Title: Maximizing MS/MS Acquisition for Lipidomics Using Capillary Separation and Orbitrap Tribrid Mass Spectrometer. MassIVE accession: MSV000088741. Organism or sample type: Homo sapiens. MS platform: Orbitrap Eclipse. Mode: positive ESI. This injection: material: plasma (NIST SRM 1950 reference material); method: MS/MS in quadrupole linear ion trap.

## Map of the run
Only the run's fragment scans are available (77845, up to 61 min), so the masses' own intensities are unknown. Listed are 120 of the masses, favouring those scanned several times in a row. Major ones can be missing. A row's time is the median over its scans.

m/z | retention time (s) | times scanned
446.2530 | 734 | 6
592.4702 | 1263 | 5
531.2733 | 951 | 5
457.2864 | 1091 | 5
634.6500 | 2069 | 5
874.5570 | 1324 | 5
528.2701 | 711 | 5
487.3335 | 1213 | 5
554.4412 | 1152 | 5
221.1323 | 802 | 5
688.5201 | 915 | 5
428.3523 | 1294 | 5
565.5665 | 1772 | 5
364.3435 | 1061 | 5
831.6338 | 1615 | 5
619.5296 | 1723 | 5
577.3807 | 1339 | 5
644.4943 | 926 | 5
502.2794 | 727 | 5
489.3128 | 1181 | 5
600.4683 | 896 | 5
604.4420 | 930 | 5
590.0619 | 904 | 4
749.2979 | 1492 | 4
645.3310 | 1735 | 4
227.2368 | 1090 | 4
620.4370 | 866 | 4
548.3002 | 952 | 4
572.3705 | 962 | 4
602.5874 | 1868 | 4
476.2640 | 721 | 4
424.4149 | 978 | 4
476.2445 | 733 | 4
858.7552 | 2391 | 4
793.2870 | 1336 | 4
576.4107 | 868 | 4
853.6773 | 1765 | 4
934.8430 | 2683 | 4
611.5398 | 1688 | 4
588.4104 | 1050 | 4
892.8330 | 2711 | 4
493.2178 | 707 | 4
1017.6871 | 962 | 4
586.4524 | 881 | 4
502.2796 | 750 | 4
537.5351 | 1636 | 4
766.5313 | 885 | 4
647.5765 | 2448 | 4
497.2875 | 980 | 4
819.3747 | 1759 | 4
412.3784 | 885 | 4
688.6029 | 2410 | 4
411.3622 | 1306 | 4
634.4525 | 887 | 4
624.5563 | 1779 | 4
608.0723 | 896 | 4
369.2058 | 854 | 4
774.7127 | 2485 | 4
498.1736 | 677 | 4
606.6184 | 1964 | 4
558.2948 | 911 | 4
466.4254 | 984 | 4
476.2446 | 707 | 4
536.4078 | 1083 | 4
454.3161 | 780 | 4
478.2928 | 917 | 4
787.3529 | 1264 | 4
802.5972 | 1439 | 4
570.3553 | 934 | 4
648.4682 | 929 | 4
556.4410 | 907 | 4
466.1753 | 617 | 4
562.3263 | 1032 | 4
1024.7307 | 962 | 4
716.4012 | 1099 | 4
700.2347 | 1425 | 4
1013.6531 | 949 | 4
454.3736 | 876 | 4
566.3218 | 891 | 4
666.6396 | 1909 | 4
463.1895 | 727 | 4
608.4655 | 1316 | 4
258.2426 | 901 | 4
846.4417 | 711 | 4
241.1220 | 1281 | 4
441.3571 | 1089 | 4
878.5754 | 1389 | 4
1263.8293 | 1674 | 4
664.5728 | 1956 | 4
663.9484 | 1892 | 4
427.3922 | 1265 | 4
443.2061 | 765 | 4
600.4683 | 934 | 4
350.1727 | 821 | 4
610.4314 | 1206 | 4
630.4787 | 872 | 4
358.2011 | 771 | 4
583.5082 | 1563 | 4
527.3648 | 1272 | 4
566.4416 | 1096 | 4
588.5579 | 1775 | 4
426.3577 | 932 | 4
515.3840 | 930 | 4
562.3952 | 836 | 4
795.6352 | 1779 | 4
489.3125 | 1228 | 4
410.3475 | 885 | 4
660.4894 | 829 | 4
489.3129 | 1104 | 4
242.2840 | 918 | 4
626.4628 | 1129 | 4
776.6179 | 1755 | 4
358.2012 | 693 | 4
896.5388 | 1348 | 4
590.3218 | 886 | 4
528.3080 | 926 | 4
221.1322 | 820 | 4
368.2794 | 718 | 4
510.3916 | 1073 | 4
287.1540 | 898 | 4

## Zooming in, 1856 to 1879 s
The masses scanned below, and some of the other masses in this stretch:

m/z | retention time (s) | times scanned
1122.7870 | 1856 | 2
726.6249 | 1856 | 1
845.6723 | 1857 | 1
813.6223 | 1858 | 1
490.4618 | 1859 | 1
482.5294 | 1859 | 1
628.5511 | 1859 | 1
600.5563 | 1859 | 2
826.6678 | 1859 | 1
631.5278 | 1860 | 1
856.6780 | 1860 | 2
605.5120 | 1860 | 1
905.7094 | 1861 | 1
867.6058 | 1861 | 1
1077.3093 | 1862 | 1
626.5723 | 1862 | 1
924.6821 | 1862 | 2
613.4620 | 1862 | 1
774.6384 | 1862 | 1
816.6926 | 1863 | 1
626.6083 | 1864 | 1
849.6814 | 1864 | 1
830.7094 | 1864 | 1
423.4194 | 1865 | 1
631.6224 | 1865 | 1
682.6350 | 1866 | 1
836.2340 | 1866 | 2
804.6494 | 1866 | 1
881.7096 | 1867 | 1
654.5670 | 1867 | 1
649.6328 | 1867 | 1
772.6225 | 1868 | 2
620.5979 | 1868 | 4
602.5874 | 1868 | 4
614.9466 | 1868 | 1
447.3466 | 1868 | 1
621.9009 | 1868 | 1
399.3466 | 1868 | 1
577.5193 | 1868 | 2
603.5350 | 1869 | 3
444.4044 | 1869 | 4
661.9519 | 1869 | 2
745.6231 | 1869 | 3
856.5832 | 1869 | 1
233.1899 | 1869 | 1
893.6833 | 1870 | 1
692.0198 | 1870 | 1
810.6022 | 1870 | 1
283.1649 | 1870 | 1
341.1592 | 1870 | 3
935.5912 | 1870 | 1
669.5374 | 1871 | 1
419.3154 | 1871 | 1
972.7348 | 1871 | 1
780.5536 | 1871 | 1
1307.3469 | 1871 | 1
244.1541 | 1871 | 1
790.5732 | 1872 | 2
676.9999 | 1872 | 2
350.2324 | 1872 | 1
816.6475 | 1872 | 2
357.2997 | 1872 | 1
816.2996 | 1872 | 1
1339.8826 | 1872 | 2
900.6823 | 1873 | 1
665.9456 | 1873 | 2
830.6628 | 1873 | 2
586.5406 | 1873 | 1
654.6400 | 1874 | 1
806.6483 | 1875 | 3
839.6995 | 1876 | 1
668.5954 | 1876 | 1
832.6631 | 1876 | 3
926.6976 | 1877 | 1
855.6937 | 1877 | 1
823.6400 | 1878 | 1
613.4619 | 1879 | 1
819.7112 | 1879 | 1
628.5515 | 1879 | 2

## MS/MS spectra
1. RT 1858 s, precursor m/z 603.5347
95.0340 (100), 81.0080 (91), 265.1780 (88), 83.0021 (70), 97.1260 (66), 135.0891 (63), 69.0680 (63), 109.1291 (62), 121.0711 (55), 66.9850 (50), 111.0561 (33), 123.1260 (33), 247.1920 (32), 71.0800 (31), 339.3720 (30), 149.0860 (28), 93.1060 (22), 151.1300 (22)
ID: Best ion formula, uncertain: C39H71O4+.

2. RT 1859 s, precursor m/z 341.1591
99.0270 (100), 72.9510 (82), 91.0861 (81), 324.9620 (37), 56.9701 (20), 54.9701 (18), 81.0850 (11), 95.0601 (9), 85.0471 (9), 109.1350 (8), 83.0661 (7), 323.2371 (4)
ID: No formula scored well. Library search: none.

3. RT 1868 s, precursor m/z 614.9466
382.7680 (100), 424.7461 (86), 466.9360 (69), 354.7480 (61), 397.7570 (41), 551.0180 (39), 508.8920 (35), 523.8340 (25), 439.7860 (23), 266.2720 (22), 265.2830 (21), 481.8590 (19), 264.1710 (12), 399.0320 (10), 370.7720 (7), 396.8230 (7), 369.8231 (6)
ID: Reads as inorganic or metal-containing ion.

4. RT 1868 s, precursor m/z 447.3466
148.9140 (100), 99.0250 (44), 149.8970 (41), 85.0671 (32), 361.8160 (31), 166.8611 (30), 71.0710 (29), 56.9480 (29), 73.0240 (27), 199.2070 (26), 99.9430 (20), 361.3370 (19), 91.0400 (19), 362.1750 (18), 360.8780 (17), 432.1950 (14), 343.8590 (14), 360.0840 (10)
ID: Best ion formula, uncertain: C28H47O4+. Some main peaks are unassigned, so the spectrum may be mixed.

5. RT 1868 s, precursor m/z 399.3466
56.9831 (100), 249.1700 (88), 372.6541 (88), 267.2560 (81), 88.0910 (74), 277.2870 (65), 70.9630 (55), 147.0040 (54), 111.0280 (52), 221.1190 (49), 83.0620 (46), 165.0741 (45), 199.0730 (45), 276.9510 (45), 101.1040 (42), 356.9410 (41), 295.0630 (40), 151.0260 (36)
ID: Best ion formula, uncertain: C24H47O4+. Some main peaks are unassigned, so the spectrum may be mixed.

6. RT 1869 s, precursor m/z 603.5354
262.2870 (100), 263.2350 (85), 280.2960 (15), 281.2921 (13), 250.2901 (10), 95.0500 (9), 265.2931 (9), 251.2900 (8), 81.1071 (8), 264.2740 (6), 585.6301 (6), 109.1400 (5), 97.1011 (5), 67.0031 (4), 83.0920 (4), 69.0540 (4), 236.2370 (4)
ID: Best ion formula, uncertain: C39H71O4+. Some main peaks are unassigned, so the spectrum may be mixed.

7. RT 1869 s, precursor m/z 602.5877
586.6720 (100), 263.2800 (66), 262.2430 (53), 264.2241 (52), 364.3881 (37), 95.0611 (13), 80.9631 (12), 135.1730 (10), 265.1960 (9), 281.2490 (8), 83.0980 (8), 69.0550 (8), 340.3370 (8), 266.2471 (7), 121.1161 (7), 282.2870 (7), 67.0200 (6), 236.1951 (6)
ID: Ion formula C40H76NO2+; adduct and structure open. A better scan would help confirm this. Some main peaks are unassigned, so the spectrum may be mixed.

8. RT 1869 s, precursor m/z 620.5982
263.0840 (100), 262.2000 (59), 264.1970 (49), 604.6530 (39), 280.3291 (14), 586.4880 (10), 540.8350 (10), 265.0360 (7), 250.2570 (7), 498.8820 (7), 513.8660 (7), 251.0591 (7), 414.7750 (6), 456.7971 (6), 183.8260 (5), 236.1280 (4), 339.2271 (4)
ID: Best ion formula, uncertain: C40H78NO3+.

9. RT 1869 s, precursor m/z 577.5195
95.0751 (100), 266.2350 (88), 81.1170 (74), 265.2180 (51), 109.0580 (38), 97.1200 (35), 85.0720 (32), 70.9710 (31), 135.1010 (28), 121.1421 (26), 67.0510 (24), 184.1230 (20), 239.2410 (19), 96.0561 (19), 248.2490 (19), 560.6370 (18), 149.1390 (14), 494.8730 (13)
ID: Best ion formula, uncertain: C37H69O4+. A better scan would help confirm this. Some main peaks are unassigned, so the spectrum may be mixed.

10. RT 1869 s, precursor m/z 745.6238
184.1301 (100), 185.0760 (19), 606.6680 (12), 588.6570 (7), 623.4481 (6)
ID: Ion formula C42H86N2O6P+; adduct and structure open. A better scan would help confirm this. Some main peaks are unassigned, so the spectrum may be mixed.

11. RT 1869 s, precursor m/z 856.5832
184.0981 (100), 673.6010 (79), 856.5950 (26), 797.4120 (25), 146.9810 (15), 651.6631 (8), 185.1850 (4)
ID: A weak lead: PC 40:6, C48H84NO8P, [M+Na]+.
Annotated peaks:
  146.9810 C2H5NaO4P+

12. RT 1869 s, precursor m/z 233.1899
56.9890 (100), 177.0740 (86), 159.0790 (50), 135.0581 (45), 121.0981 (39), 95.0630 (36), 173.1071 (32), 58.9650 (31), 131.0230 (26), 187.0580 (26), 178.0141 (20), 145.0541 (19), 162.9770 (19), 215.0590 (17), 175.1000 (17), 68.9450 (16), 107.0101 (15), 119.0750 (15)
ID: Best ion formula, uncertain: C16H25O+. Some main peaks are unassigned, so the spectrum may be mixed.

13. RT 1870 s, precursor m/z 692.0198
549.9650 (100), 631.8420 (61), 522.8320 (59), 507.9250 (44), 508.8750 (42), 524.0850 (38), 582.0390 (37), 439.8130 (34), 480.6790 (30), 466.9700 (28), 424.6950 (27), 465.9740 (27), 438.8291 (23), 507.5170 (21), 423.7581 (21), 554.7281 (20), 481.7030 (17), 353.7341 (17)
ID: Reads as inorganic or metal-containing ion.

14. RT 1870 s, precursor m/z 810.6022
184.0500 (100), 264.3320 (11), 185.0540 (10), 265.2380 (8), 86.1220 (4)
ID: Best ion formula, uncertain: C46H85NO8P+.

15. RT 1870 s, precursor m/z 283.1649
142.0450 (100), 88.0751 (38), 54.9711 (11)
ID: Best ion formula, uncertain: C14H23N2O4+. A better scan would help confirm this. Some main peaks are unassigned, so the spectrum may be mixed.

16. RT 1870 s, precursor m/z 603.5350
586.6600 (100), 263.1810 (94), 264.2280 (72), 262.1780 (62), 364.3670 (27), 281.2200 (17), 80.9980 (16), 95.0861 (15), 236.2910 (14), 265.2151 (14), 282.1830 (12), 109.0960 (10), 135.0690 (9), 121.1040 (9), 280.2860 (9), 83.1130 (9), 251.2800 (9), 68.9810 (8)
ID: Best ion formula, uncertain: C39H71O4+. Some main peaks are unassigned, so the spectrum may be mixed.

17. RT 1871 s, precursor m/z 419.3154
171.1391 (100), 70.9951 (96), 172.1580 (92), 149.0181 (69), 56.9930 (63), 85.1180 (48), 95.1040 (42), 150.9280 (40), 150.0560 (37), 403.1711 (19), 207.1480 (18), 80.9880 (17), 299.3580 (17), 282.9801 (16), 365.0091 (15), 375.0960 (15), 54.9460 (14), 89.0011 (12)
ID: Best ion formula, uncertain: C26H43O4+. Some main peaks are unassigned, so the spectrum may be mixed.

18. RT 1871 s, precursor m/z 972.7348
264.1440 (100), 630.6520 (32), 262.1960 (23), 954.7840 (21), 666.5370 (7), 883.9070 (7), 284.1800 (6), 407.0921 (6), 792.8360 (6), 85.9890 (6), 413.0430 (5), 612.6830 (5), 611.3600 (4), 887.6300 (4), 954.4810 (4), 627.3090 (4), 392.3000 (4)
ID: A weak lead: Hex2Cer 42:2;O2, C54H101NO13, [M+H]+.
Annotated peaks:
  630.6520 C43H84NO+
  611.3600 C29H55O13+
  392.3000 C20H42NO6+
  264.1440 C11H22NO6+

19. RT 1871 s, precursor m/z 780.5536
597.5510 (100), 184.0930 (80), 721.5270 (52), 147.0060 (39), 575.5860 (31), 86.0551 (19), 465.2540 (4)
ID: Best ion formula, uncertain: C44H79NO8P+. A better scan would help confirm this.

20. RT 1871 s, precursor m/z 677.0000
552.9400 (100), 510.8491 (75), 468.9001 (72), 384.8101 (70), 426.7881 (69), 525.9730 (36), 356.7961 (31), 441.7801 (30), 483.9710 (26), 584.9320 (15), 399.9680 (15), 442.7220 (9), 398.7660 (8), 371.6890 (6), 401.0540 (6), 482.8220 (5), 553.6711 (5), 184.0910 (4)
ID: Reads as inorganic or metal-containing ion.

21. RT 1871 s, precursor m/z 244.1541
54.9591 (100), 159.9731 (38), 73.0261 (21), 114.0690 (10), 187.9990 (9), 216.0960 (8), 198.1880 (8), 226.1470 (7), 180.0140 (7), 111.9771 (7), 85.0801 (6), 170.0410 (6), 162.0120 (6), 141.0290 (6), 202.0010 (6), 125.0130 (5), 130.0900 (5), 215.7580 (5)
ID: Best ion formula, uncertain: C12H22NO4+. A better scan would help confirm this. Some main peaks are unassigned, so the spectrum may be mixed.

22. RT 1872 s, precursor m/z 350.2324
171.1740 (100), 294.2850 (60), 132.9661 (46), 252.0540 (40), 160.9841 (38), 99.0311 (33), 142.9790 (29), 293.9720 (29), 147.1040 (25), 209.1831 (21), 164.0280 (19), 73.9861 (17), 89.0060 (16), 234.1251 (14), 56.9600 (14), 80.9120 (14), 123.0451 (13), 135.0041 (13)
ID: Best ion formula, uncertain: C20H32NO4+.

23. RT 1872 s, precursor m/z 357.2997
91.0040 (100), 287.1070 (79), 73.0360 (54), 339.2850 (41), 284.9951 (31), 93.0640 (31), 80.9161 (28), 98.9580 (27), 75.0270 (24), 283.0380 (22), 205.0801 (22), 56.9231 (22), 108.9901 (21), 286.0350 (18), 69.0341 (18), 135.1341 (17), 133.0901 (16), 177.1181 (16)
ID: Best ion formula, uncertain: C21H41O4+. Some main peaks are unassigned, so the spectrum may be mixed.

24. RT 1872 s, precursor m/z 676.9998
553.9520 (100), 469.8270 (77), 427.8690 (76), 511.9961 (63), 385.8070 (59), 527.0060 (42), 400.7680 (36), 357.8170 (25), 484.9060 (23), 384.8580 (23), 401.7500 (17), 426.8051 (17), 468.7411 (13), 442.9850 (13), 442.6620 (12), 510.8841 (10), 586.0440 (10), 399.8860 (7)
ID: Reads as inorganic or metal-containing ion.

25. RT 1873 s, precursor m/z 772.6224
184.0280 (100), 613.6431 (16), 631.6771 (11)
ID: Best ion formula, uncertain: C44H87NO7P+.
Annotated peaks:
  184.0280 C8H9O3P+•

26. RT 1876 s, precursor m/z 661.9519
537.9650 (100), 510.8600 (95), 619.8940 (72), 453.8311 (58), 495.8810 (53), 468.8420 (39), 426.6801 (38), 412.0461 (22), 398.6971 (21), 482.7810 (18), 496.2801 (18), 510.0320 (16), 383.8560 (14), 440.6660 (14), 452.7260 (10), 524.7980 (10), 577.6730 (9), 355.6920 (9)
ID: Reads as inorganic or metal-containing ion.

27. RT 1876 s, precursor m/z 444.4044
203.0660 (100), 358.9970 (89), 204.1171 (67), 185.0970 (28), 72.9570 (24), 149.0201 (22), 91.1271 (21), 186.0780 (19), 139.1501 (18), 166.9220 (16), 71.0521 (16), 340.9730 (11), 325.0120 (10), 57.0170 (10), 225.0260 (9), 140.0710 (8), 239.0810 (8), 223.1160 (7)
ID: Best ion formula, uncertain: C26H54NO4+. A better scan would help confirm this. Some main peaks are unassigned, so the spectrum may be mixed.

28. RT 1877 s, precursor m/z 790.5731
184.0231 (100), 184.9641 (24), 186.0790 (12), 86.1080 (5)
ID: Ion formula C44H82NNaO7P+; adduct and structure open. This ion alone may not settle the call.

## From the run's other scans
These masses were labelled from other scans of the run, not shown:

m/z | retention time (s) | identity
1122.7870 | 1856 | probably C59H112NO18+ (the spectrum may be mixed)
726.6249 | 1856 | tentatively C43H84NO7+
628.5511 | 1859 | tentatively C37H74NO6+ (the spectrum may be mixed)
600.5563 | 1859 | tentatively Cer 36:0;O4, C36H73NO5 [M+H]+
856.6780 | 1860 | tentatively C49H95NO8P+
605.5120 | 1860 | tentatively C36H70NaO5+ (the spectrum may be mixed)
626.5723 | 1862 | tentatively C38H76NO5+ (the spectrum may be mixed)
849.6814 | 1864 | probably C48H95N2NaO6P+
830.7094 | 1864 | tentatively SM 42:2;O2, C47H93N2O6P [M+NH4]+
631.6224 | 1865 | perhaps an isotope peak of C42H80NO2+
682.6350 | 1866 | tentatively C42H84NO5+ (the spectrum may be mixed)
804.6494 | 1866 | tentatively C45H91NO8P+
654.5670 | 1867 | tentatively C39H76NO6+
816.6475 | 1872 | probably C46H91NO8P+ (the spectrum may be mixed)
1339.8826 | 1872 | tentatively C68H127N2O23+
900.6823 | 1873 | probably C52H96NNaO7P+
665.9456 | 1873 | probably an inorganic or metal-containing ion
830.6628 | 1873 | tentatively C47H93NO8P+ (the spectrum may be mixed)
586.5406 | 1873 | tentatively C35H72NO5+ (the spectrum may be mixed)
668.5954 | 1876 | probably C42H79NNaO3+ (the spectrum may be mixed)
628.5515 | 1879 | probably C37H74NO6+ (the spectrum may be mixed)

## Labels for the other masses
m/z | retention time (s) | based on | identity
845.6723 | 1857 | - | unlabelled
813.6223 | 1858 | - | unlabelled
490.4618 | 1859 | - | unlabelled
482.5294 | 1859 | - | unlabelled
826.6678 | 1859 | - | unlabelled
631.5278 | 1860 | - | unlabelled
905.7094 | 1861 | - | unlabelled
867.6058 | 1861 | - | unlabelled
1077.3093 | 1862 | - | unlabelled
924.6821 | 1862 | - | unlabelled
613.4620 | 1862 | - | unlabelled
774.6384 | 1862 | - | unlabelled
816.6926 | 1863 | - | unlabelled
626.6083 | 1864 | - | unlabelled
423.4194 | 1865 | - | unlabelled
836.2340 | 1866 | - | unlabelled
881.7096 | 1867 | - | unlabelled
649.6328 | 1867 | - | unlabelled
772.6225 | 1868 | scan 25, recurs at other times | tentatively C44H87NO7P+ (perhaps background, or a peak's tail)
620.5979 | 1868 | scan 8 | tentatively C40H78NO3+
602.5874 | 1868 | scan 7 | probably C40H76NO2+ (the spectrum may be mixed)
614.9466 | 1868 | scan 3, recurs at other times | probably an inorganic or metal-containing ion (perhaps background, or a peak's tail)
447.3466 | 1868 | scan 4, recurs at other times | tentatively C28H47O4+ (the spectrum may be mixed) (perhaps background, or a peak's tail)
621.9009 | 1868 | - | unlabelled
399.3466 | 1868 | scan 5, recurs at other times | tentatively C24H47O4+ (the spectrum may be mixed) (perhaps background, or a peak's tail)
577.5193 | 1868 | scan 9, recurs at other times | tentatively C37H69O4+ (the spectrum may be mixed) (perhaps background, or a peak's tail)
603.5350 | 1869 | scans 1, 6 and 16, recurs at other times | tentatively C39H71O4+ (perhaps background, or a peak's tail)
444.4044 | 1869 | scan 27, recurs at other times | tentatively C26H54NO4+ (the spectrum may be mixed) (perhaps background, or a peak's tail)
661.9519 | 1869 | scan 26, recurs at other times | probably an inorganic or metal-containing ion (perhaps background, or a peak's tail)
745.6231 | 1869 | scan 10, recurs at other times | probably C42H86N2O6P+ (the spectrum may be mixed) (perhaps background, or a peak's tail)
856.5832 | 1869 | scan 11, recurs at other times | tentatively PC 40:6, C48H84NO8P [M+Na]+ (perhaps background, or a peak's tail)
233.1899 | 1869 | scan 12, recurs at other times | tentatively C16H25O+ (the spectrum may be mixed) (perhaps background, or a peak's tail)
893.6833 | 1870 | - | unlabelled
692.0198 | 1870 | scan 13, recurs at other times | probably an inorganic or metal-containing ion (perhaps background, or a peak's tail)
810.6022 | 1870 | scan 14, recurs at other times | tentatively C46H85NO8P+ (perhaps background, or a peak's tail)
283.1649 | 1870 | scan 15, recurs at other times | tentatively C14H23N2O4+ (the spectrum may be mixed) (perhaps background, or a peak's tail)
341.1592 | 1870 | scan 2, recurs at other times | unlabelled (perhaps background, or a peak's tail)
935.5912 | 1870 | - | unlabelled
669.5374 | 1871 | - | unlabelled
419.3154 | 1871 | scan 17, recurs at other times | tentatively C26H43O4+ (the spectrum may be mixed) (perhaps background, or a peak's tail)
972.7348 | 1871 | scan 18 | tentatively Hex2Cer 42:2;O2, C54H101NO13 [M+H]+
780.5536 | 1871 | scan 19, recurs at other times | tentatively C44H79NO8P+ (perhaps background, or a peak's tail)
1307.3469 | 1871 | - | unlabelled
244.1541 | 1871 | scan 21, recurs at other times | tentatively C12H22NO4+ (the spectrum may be mixed) (perhaps background, or a peak's tail)
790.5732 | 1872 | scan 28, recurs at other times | probably C44H82NNaO7P+ (perhaps background, or a peak's tail)
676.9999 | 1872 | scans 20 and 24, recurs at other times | probably an inorganic or metal-containing ion (perhaps background, or a peak's tail)
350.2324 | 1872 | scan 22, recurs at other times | tentatively C20H32NO4+ (perhaps background, or a peak's tail)
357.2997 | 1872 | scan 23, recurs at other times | tentatively C21H41O4+ (the spectrum may be mixed) (perhaps background, or a peak's tail)
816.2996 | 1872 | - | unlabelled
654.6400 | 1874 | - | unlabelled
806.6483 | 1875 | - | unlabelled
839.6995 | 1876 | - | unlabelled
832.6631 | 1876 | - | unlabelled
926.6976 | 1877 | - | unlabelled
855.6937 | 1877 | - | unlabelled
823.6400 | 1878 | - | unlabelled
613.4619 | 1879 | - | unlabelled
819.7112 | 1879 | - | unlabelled